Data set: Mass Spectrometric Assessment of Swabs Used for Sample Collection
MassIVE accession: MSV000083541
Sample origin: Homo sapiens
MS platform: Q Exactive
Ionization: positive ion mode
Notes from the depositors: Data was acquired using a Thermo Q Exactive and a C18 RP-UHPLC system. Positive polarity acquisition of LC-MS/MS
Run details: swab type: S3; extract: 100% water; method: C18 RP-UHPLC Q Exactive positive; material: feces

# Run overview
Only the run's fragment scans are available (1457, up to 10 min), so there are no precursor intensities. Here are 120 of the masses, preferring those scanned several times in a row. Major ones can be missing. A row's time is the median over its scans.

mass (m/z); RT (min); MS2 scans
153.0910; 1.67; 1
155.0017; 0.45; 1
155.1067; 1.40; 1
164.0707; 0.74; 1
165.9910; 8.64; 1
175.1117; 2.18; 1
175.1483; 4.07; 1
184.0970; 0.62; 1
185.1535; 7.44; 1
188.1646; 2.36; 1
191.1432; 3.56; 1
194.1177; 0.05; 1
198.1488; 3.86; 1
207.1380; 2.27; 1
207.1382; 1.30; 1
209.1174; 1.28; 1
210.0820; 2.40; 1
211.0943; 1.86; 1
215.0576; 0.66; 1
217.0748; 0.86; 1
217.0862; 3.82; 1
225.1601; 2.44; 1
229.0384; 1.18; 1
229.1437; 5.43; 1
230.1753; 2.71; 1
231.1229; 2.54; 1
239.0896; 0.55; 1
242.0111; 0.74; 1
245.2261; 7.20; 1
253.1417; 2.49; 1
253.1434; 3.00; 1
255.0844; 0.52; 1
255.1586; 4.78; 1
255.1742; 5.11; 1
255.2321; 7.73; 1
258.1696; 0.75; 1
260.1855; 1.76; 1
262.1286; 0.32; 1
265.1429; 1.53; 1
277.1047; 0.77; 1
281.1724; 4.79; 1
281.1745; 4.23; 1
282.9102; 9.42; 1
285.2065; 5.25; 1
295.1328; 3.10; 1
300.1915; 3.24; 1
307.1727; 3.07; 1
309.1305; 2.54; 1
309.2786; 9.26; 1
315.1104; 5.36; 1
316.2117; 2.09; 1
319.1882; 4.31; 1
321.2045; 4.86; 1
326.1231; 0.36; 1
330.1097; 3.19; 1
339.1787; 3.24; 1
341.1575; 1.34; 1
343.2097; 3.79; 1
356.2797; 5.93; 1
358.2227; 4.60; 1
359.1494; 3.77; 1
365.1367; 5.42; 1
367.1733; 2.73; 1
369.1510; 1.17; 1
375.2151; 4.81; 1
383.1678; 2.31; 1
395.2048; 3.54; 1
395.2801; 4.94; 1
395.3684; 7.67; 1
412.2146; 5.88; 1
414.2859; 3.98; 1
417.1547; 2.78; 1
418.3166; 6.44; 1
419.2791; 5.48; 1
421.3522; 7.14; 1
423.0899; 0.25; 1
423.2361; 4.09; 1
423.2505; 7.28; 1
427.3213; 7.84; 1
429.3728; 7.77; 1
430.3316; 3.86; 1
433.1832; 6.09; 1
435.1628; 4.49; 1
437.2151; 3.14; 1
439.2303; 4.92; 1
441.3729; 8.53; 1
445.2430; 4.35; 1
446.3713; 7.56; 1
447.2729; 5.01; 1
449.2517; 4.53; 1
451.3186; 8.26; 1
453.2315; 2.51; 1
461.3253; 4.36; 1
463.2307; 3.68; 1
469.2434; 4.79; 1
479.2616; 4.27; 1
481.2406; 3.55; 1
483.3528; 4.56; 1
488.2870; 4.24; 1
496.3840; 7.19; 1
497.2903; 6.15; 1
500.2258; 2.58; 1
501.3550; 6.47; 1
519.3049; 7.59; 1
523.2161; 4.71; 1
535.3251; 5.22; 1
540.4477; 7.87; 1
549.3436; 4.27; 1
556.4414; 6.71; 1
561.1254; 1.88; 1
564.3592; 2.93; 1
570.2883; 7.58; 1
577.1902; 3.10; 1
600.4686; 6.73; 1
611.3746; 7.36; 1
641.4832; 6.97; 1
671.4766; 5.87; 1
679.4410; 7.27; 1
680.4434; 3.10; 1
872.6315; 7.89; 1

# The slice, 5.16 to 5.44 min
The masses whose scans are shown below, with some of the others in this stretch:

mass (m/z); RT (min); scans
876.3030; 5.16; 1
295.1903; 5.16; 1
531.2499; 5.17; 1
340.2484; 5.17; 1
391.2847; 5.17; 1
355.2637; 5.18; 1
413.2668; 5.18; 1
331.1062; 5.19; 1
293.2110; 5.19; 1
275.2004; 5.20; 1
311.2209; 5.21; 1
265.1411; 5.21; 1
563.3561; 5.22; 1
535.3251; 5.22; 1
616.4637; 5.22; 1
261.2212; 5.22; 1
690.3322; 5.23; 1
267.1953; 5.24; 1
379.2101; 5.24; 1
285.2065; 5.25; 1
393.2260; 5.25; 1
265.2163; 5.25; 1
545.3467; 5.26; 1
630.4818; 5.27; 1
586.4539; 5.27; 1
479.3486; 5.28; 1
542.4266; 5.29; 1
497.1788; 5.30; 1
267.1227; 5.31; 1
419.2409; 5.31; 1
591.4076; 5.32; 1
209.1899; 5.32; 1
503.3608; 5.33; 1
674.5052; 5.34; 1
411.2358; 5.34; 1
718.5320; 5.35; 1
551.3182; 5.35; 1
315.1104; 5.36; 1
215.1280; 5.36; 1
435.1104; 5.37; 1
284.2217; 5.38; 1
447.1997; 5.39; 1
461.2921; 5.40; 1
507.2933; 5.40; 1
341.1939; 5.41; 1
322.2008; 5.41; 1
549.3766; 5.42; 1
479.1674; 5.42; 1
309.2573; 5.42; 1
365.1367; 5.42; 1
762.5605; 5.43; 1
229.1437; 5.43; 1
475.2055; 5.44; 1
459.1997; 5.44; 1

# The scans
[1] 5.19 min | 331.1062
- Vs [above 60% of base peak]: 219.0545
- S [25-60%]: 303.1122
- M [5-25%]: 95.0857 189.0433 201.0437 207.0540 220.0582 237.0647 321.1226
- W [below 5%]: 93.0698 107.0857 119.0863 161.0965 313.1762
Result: Likely metal adduct ion.

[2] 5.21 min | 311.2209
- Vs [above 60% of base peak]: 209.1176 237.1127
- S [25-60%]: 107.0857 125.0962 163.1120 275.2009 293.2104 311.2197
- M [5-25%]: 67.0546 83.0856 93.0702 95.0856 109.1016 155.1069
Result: Precursor loses H2O to 293.2104, 2 H2O to 275.2009. By mass alone: 163.1120 C11H15O+, 155.1069 C9H15O2+, 125.0962 C8H13O+, 109.1016 C8H13+, 107.0857 C8H11+, 95.0856 C7H11+, 93.0702 C7H9+, 83.0856 C6H11+, 67.0546 C5H7+.

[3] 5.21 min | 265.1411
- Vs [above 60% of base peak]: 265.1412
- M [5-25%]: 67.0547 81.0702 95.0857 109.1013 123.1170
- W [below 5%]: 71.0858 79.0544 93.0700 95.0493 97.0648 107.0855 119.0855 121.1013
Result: Ion C13H22NaO4+, likely [M+Na]+ of C13H22O4; structure open.
Annotated peaks:
- 67.0547 C5H7+
- 71.0858 C5H11+
- 79.0544 C6H7+
- 81.0702 C6H9+
- 93.0700 C7H9+
- 95.0493 C6H7O+
- 95.0857 C7H11+
- 97.0648 C6H9O+
- 107.0855 C8H11+
- 109.1013 C8H13+
- 119.0855 C9H11+
- 121.1013 C9H13+
- 123.1170 C9H15+
- 265.1412 C13H22NaO4+ precursor

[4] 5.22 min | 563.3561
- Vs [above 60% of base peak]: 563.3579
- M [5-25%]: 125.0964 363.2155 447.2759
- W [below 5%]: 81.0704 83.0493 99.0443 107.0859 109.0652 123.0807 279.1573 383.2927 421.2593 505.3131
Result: Ion C30H52NaO8+, likely [M+Na]+ of C30H52O8; structure open. This scan alone may not settle the call.
Candidates for C30H52O8 [M+Na]+, with the chance of each:
- CC(C)(O)C=CCC(C)(O)C1CCC(C)(C2CCC(C3(C)CCC(C(C)(O)CC=CC(C)(C)OO)O3)O2)O1, p=0.17
- other, p=0.83
Annotated peaks:
- 81.0704 C6H9+
- 83.0493 C5H7O+
- 99.0443 C5H7O2+
- 107.0859 C8H11+
- 109.0652 C7H9O+
- 123.0807 C8H11O+
- 125.0964 C8H13O+
- 279.1573 C14H24NaO4+
- 363.2155 C19H32NaO5+
- 383.2927 C24H40NaO2+
- 421.2593 C24H37O6+
- 505.3131 C27H46NaO7+
- 563.3579 C30H52NaO8+ precursor

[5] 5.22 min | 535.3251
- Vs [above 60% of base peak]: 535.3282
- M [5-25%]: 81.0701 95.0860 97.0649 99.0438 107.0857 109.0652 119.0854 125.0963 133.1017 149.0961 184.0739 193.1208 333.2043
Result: By mass alone: 149.0961 C10H13O+, 133.1017 C10H13+, 125.0963 C8H13O+, 119.0854 C9H11+, 109.0652 C7H9O+, 107.0857 C8H11+, 99.0438 C5H7O2+, 97.0649 C6H9O+, 95.0860 C7H11+, 81.0701 C6H9+.

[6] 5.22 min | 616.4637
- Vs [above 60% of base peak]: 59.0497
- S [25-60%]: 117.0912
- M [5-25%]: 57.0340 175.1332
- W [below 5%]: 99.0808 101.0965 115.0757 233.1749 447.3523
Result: Likely PPG (10), CC(O)COC(C)COC(C)COC(C)COC(C)COC(C)COC(C)COC(C)COC(C)COC(C)CO (C30H62O11, [M+NH4]+). Class: Organooxygen compounds.
Candidates for C30H62O11 [M+NH4]+, with the chance of each:
- PPG (10), CC(O)COC(C)COC(C)COC(C)COC(C)COC(C)COC(C)COC(C)COC(C)COC(C)CO, p=0.81
- CC(O)COC(C)COC(C)COC(C)COC(C)COCC(C)OCC(C)OCC(C)OCC(C)OCC(C)O, p=0.06
- other, p=0.13
Annotated peaks:
- 57.0340 C3H5O+
- 59.0497 C3H7O+
- 115.0757 C6H11O2+
- 117.0912 C6H13O2+
- 175.1332 C9H19O3+

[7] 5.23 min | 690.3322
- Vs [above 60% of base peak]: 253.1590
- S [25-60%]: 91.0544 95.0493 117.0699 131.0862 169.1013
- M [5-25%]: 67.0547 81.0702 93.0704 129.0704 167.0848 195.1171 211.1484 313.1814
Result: Ion C32H52NO15+, likely [M+NH4]+ of C32H48O15; structure open.
Annotated peaks:
- 67.0547 C5H7+
- 81.0702 C6H9+
- 91.0544 C7H7+
- 93.0704 C7H9+
- 95.0493 C6H7O+
- 117.0699 C9H9+
- 129.0704 C10H9+
- 131.0862 C10H11+
- 167.0848 C13H11+
- 169.1013 C13H13+
- 195.1171 C15H15+
- 211.1484 C16H19+
- 253.1590 C18H21O+
- 313.1814 C20H25O3+

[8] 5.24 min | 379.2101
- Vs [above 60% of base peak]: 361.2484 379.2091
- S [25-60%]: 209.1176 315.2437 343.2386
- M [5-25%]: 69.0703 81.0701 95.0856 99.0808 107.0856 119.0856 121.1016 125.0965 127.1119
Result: By mass alone: 127.1119 C8H15O+, 125.0965 C8H13O+, 121.1016 C9H13+, 119.0856 C9H11+, 107.0856 C8H11+, 99.0808 C6H11O+, 95.0856 C7H11+, 81.0701 C6H9+, 69.0703 C5H9+.

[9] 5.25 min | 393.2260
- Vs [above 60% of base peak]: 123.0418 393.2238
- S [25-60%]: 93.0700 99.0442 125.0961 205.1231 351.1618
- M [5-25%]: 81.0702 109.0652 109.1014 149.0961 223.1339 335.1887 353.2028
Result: By mass alone: 149.0961 C10H13O+, 125.0961 C8H13O+, 109.1014 C8H13+, 109.0652 C7H9O+, 99.0442 C5H7O2+, 93.0700 C7H9+, 81.0702 C6H9+.

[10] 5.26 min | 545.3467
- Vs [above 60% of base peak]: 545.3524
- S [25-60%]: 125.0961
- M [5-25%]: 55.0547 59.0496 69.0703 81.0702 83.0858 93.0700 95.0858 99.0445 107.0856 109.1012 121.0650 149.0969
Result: By mass alone: 149.0969 C10H13O+, 125.0961 C8H13O+, 121.0650 C8H9O+, 109.1012 C8H13+, 107.0856 C8H11+, 99.0445 C5H7O2+, 95.0858 C7H11+, 93.0700 C7H9+, 83.0858 C6H11+, 81.0702 C6H9+, 69.0703 C5H9+, 59.0496 C3H7O+, 55.0547 C4H7+.

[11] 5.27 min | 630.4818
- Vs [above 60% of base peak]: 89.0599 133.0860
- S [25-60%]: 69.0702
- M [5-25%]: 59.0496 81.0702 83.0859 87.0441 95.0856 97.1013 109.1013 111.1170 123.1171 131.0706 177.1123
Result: Ion C31H68NO11+, likely [M+NH4]+ of C31H64O11; structure open.
Candidates for C31H64O11 [M+NH4]+, with the chance of each:
- CCCCCCCCCCCC(O)COCCOCCOCCOCCOCCOCCOCCOCCOCCO (in silico), p=0.07
- CCCCCCCCCCCOCCOCCOCCOCCOCCOCCOCCOCCOCCOCCO, p=0.03
- other, p=0.90
Annotated peaks:
- 59.0496 C3H7O+
- 69.0702 C5H9+
- 81.0702 C6H9+
- 83.0859 C6H11+
- 87.0441 C4H7O2+
- 89.0599 C4H9O2+
- 95.0856 C7H11+
- 97.1013 C7H13+
- 109.1013 C8H13+
- 111.1170 C8H15+
- 123.1171 C9H15+
- 131.0706 C6H11O3+
- 133.0860 C6H13O3+
- 177.1123 C8H17O4+

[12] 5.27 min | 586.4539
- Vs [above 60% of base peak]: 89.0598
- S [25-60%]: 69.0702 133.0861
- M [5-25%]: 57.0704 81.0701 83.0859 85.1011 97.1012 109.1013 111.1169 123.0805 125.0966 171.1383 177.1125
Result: Ion C29H64NO10+, likely [M+NH4]+ of C29H60O10; structure open.
Candidates for C29H60O10 [M+NH4]+, with the chance of each:
- CCCCCCCCCCCC(O)COCCOCCOCCOCCOCCOCCOCCOCCO (in silico), p=0.11
- CCCCCCCCCCCOCCOCCOCCOCCOCCOCCOCCOCCOCCO, p=0.05
- other, p=0.84
Annotated peaks:
- 57.0704 C4H9+
- 69.0702 C5H9+
- 81.0701 C6H9+
- 83.0859 C6H11+
- 85.1011 C6H13+
- 89.0598 C4H9O2+
- 97.1012 C7H13+
- 109.1013 C8H13+
- 111.1169 C8H15+
- 123.0805 C8H11O+
- 125.0966 C8H13O+
- 133.0861 C6H13O3+
- 171.1383 C10H19O2+
- 177.1125 C8H17O4+

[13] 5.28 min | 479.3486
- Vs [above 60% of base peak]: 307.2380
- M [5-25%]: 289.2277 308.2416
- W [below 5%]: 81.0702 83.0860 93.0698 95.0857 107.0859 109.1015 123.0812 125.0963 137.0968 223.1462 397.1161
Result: Formula candidates: C27H47N2O5+ 0.31.

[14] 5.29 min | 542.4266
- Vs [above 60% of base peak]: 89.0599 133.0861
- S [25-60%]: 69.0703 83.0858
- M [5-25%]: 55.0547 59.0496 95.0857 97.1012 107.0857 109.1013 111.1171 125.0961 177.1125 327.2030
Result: Ion C27H60NO9+, likely [M+NH4]+ of C27H56O9; structure open. Class: Organooxygen compounds.
Candidates for C27H56O9 [M+NH4]+, with the chance of each:
- CCCCCCCCCCCC(O)COCCOCCOCCOCCOCCOCCOCCO (in silico), p=0.09
- CCCCCCCCCCCCOCOCCOCCOCCOCCOCCOCCOCCO, p=0.05
- other, p=0.86
Annotated peaks:
- 55.0547 C4H7+
- 59.0496 C3H7O+
- 69.0703 C5H9+
- 83.0858 C6H11+
- 89.0599 C4H9O2+
- 95.0857 C7H11+
- 97.1012 C7H13+
- 107.0857 C8H11+
- 109.1013 C8H13+
- 111.1171 C8H15+
- 125.0961 C8H13O+
- 133.0861 C6H13O3+
- 177.1125 C8H17O4+
- 327.2030 C14H31O8+

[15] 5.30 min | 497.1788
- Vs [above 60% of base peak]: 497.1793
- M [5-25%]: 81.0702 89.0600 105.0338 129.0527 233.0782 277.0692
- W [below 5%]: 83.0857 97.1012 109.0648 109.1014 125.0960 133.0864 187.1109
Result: Ion formula probably C25H30NaO9+. This scan alone may not settle the call.
Annotated peaks:
- 81.0702 C6H9+
- 83.0857 C6H11+
- 89.0600 C4H9O2+
- 97.1012 C7H13+
- 105.0338 C7H5O+
- 109.0648 C7H9O+
- 109.1014 C8H13+
- 125.0960 C8H13O+
- 129.0527 C4H10NaO3+
- 133.0864 C6H13O3+
- 233.0782 C11H14NaO4+
- 277.0692 C12H14NaO6+
- 497.1793 C25H30NaO9+ precursor

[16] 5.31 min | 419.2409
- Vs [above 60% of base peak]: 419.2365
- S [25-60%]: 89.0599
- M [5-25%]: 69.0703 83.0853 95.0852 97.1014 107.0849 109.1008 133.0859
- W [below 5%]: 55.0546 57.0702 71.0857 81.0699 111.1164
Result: By mass alone: 133.0859 C6H13O3+, 111.1164 C8H15+, 109.1008 C8H13+, 97.1014 C7H13+, 95.0852 C7H11+, 89.0599 C4H9O2+, 83.0853 C6H11+, 81.0699 C6H9+, 71.0857 C5H11+, 69.0703 C5H9+, 57.0702 C4H9+, 55.0546 C4H7+. Possible markers: 133.0859 (polyethylene glycol unit), 89.0599 (polyethylene glycol unit).

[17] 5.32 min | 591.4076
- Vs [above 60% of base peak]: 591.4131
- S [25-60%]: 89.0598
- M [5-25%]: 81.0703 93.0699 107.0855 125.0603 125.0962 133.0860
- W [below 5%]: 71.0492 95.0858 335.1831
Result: Appears at about the same time as scan 12, and together they fit one molecule, C29H60O10, as [M+NH4]+ there and [M+Na]+ here. From this scan alone: By mass alone: 133.0860 C6H13O3+, 125.0962 C8H13O+, 125.0603 C7H9O2+, 107.0855 C8H11+, 95.0858 C7H11+, 93.0699 C7H9+, 89.0598 C4H9O2+, 81.0703 C6H9+, 71.0492 C4H7O+. Possible markers: 133.0860 (polyethylene glycol unit), 89.0598 (polyethylene glycol unit).

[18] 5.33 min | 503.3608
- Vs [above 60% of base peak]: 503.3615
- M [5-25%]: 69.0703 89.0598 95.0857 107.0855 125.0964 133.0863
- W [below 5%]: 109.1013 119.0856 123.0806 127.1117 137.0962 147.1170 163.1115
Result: By mass alone: 147.1170 C11H15+, 137.0962 C9H13O+, 133.0863 C6H13O3+, 127.1117 C8H15O+, 125.0964 C8H13O+, 123.0806 C8H11O+, 119.0856 C9H11+, 109.1013 C8H13+, 107.0855 C8H11+, 95.0857 C7H11+, 89.0598 C4H9O2+, 69.0703 C5H9+. Possible markers: 133.0863 (polyethylene glycol unit), 89.0598 (polyethylene glycol unit).

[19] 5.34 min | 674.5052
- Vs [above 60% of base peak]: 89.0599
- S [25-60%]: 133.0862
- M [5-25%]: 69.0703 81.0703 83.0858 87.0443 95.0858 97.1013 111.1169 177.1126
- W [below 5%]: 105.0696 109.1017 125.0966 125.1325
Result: [M+NH4]+ of C33H68O12; a weak lead is CCCCCCCCCCCOCCOCCOCCOCCOCCOCCOCCOCCOCCOCCOCCO or something close to it.
Annotated peaks:
- 69.0703 C5H9+
- 81.0703 C6H9+
- 83.0858 C6H11+
- 87.0443 C4H7O2+
- 89.0599 C4H9O2+
- 95.0858 C7H11+
- 97.1013 C7H13+
- 105.0696 C8H9+
- 109.1017 C8H13+
- 111.1169 C8H15+
- 125.0966 C8H13O+
- 125.1325 C9H17+
- 133.0862 C6H13O3+
- 177.1126 C8H17O4+

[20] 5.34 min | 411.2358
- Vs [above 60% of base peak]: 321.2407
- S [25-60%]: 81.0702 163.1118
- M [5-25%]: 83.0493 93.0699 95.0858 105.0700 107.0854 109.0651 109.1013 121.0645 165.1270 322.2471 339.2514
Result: By mass alone: 163.1118 C11H15O+, 109.1013 C8H13+, 109.0651 C7H9O+, 107.0854 C8H11+, 105.0700 C8H9+, 95.0858 C7H11+, 93.0699 C7H9+, 83.0493 C5H7O+, 81.0702 C6H9+. Formula candidates: C20H36NaO7+ 0.13.

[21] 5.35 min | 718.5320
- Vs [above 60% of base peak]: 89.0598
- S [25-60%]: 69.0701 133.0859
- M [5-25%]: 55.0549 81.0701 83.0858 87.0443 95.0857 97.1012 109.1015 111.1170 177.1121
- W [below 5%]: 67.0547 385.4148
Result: [M+NH4]+ of C35H72O13; a weak lead is CCCCCCCCCCCOCCOCCOCCOCCOCCOCCOCCOCCOCCOCCOCCOCCO or something close to it.
Candidates for C35H72O13 [M+NH4]+, with the chance of each:
- CCCCCCCCCCCOCCOCCOCCOCCOCCOCCOCCOCCOCCOCCOCCOCCO, p=0.24
- other, p=0.76
Annotated peaks:
- 55.0549 C4H7+
- 67.0547 C5H7+
- 69.0701 C5H9+
- 81.0701 C6H9+
- 83.0858 C6H11+
- 87.0443 C4H7O2+
- 89.0598 C4H9O2+
- 95.0857 C7H11+
- 97.1012 C7H13+
- 109.1015 C8H13+
- 111.1170 C8H15+
- 133.0859 C6H13O3+
- 177.1121 C8H17O4+

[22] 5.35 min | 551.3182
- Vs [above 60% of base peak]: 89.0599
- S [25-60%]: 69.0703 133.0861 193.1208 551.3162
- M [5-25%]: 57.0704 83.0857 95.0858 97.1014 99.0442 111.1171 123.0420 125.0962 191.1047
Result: Ion formula probably C28H48NaO9+. Another ion of the same compound would help confirm this.
Annotated peaks:
- 57.0704 C4H9+
- 69.0703 C5H9+
- 83.0857 C6H11+
- 89.0599 C4H9O2+
- 95.0858 C7H11+
- 97.1014 C7H13+
- 99.0442 C5H7O2+
- 111.1171 C8H15+
- 123.0420 C5H8NaO2+
- 125.0962 C8H13O+
- 133.0861 C6H13O3+
- 191.1047 C10H16NaO2+
- 193.1208 C10H18NaO2+
- 551.3162 C28H48NaO9+ precursor

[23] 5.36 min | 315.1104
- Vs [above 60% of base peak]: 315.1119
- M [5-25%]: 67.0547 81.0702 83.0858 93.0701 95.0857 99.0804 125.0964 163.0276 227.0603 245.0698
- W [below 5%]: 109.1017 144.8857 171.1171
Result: By mass alone: 125.0964 C8H13O+, 109.1017 C8H13+, 99.0804 C6H11O+, 95.0857 C7H11+, 93.0701 C7H9+, 83.0858 C6H11+, 81.0702 C6H9+, 67.0547 C5H7+.

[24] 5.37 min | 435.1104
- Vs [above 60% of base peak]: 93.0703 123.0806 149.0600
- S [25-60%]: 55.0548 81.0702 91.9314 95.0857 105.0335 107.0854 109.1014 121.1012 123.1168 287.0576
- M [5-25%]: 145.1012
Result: [M+Na]+ of C20H17F5N2O2; best candidate, uncertain: cyflufenamid, O=C(Cc1ccccc1)NC(=NOCC1CC1)c1c(C(F)(F)F)ccc(F)c1F.
Candidates for C20H17F5N2O2 [M+Na]+, with the chance of each:
- cyflufenamid, O=C(Cc1ccccc1)NC(=NOCC1CC1)c1c(C(F)(F)F)ccc(F)c1F, p=0.52
- other, p=0.48
Annotated peaks:
- 55.0548 C4H7+
- 81.0702 C6H9+
- 95.0857 C7H11+
- 105.0335 C7H5O+
- 107.0854 C8H11+
- 109.1014 C8H13+
- 121.1012 C9H13+
- 123.0806 C8H11O+
- 123.1168 C9H15+
- 145.1012 C11H13+
- 149.0600 C9H9O2+
- 287.0576 C11H9F5N2Na+

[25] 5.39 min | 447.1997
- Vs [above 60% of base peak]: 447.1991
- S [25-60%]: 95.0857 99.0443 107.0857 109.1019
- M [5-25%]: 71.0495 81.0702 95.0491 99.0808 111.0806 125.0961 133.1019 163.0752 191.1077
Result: By mass alone: 133.1019 C10H13+, 125.0961 C8H13O+, 111.0806 C7H11O+, 109.1019 C8H13+, 107.0857 C8H11+, 99.0808 C6H11O+, 99.0443 C5H7O2+, 95.0857 C7H11+, 95.0491 C6H7O+, 81.0702 C6H9+, 71.0495 C4H7O+.

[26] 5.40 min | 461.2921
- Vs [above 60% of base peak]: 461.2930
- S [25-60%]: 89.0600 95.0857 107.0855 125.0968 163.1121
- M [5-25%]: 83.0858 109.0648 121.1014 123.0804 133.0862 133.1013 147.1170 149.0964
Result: By mass alone: 163.1121 C11H15O+, 149.0964 C10H13O+, 147.1170 C11H15+, 133.1013 C10H13+, 133.0862 C6H13O3+, 125.0968 C8H13O+, 123.0804 C8H11O+, 121.1014 C9H13+, 109.0648 C7H9O+, 107.0855 C8H11+, 95.0857 C7H11+, 89.0600 C4H9O2+, 83.0858 C6H11+. Possible markers: 133.0862 (polyethylene glycol unit), 89.0600 (polyethylene glycol unit).

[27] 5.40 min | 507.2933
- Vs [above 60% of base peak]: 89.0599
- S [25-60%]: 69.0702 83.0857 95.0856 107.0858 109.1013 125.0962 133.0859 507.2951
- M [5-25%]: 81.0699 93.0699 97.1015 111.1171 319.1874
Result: By mass alone: 133.0859 C6H13O3+, 125.0962 C8H13O+, 111.1171 C8H15+, 109.1013 C8H13+, 107.0858 C8H11+, 97.1015 C7H13+, 95.0856 C7H11+, 93.0699 C7H9+, 89.0599 C4H9O2+, 83.0857 C6H11+, 81.0699 C6H9+, 69.0702 C5H9+. Possible markers: 133.0859 (polyethylene glycol unit), 89.0599 (polyethylene glycol unit). Formula candidates: C26H44NaO8+ 0.23; C28H43O8+ 0.13.

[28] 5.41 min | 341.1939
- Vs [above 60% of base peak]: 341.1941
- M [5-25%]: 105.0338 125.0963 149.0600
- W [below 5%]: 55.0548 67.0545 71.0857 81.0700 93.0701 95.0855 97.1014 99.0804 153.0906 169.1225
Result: Ion formula probably C16H30NaO6+. This scan alone may not settle the call.
Annotated peaks:
- 55.0548 C4H7+
- 67.0545 C5H7+
- 71.0857 C5H11+
- 81.0700 C6H9+
- 93.0701 C7H9+
- 95.0855 C7H11+
- 97.1014 C7H13+
- 99.0804 C6H11O+
- 105.0338 C7H5O+
- 125.0963 C8H13O+
- 149.0600 C9H9O2+
- 153.0906 C9H13O2+
- 169.1225 C10H17O2+
- 341.1941 C16H30NaO6+ precursor

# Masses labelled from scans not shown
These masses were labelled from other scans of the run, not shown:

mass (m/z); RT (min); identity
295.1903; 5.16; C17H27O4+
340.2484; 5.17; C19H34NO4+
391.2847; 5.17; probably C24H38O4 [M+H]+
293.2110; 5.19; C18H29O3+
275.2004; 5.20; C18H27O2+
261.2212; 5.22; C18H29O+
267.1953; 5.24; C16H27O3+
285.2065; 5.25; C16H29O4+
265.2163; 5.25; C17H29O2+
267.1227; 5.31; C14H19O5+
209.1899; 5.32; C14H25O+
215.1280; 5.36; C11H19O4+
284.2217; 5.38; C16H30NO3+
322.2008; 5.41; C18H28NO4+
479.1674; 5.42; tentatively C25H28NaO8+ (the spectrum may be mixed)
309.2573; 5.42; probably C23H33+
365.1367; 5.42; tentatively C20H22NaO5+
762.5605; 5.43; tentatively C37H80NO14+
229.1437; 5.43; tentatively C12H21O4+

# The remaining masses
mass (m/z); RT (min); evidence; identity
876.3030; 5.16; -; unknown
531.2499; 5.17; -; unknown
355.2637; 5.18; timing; probably [M+H-2H2O]+ of the molecule that gives 391.2847 (C24H38O4)
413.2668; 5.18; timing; probably [M+Na]+ of the molecule that gives 391.2847 (C24H38O4)
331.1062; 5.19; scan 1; probably a metal adduct ion
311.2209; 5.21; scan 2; unknown
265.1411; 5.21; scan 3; probably C13H22O4 [M+Na]+
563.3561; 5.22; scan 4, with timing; probably C30H52O8 [M+Na]+, though it may just be [M+K]+ of the molecule that gives 542.4266 (C27H56O9)
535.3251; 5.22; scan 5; unknown
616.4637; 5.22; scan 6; likely PPG (10), C30H62O11 [M+NH4]+, usually a lab contaminant
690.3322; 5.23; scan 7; probably C32H48O15 [M+NH4]+
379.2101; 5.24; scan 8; unknown
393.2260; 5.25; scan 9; unknown
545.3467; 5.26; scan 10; unknown
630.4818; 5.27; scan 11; probably C31H64O11 [M+NH4]+
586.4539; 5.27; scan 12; probably C29H60O10 [M+NH4]+
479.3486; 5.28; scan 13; unknown
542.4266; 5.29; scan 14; probably C27H56O9 [M+NH4]+
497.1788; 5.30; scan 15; tentatively C25H30NaO9+
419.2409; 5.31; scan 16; unknown
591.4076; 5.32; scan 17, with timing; probably [M+Na]+ of the molecule that gives 586.4539 (C29H60O10)
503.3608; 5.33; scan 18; unknown
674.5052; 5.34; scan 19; tentatively CCCCCCCCCCCOCCOCCOCCOCCOCCOCCOCCOCCOCCOCCOCCO or an isomer, C33H68O12 [M+NH4]+, usually a lab contaminant
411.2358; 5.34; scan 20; unknown
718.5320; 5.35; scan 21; tentatively CCCCCCCCCCCOCCOCCOCCOCCOCCOCCOCCOCCOCCOCCOCCOCCO or an isomer, C35H72O13 [M+NH4]+, usually a lab contaminant
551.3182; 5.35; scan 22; tentatively C28H48NaO9+
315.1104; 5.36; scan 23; unknown
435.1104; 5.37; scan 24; tentatively cyflufenamid, C20H17F5N2O2 [M+Na]+
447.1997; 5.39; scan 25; unknown
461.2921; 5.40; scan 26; unknown
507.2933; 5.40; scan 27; unknown
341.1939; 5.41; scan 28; tentatively C16H30NaO6+
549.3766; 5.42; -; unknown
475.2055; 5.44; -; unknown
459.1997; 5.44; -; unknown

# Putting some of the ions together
- At 5.17 min, 3 masses probably come from one molecule, C24H38O4: 391.2847 [M+H]+, 413.2668 [M+Na]+ and 355.2637 [M+H-2H2O]+.
- At 5.27 min, 2 masses probably come from one molecule, C29H60O10: 586.4539 [M+NH4]+ and 591.4076 [M+Na]+.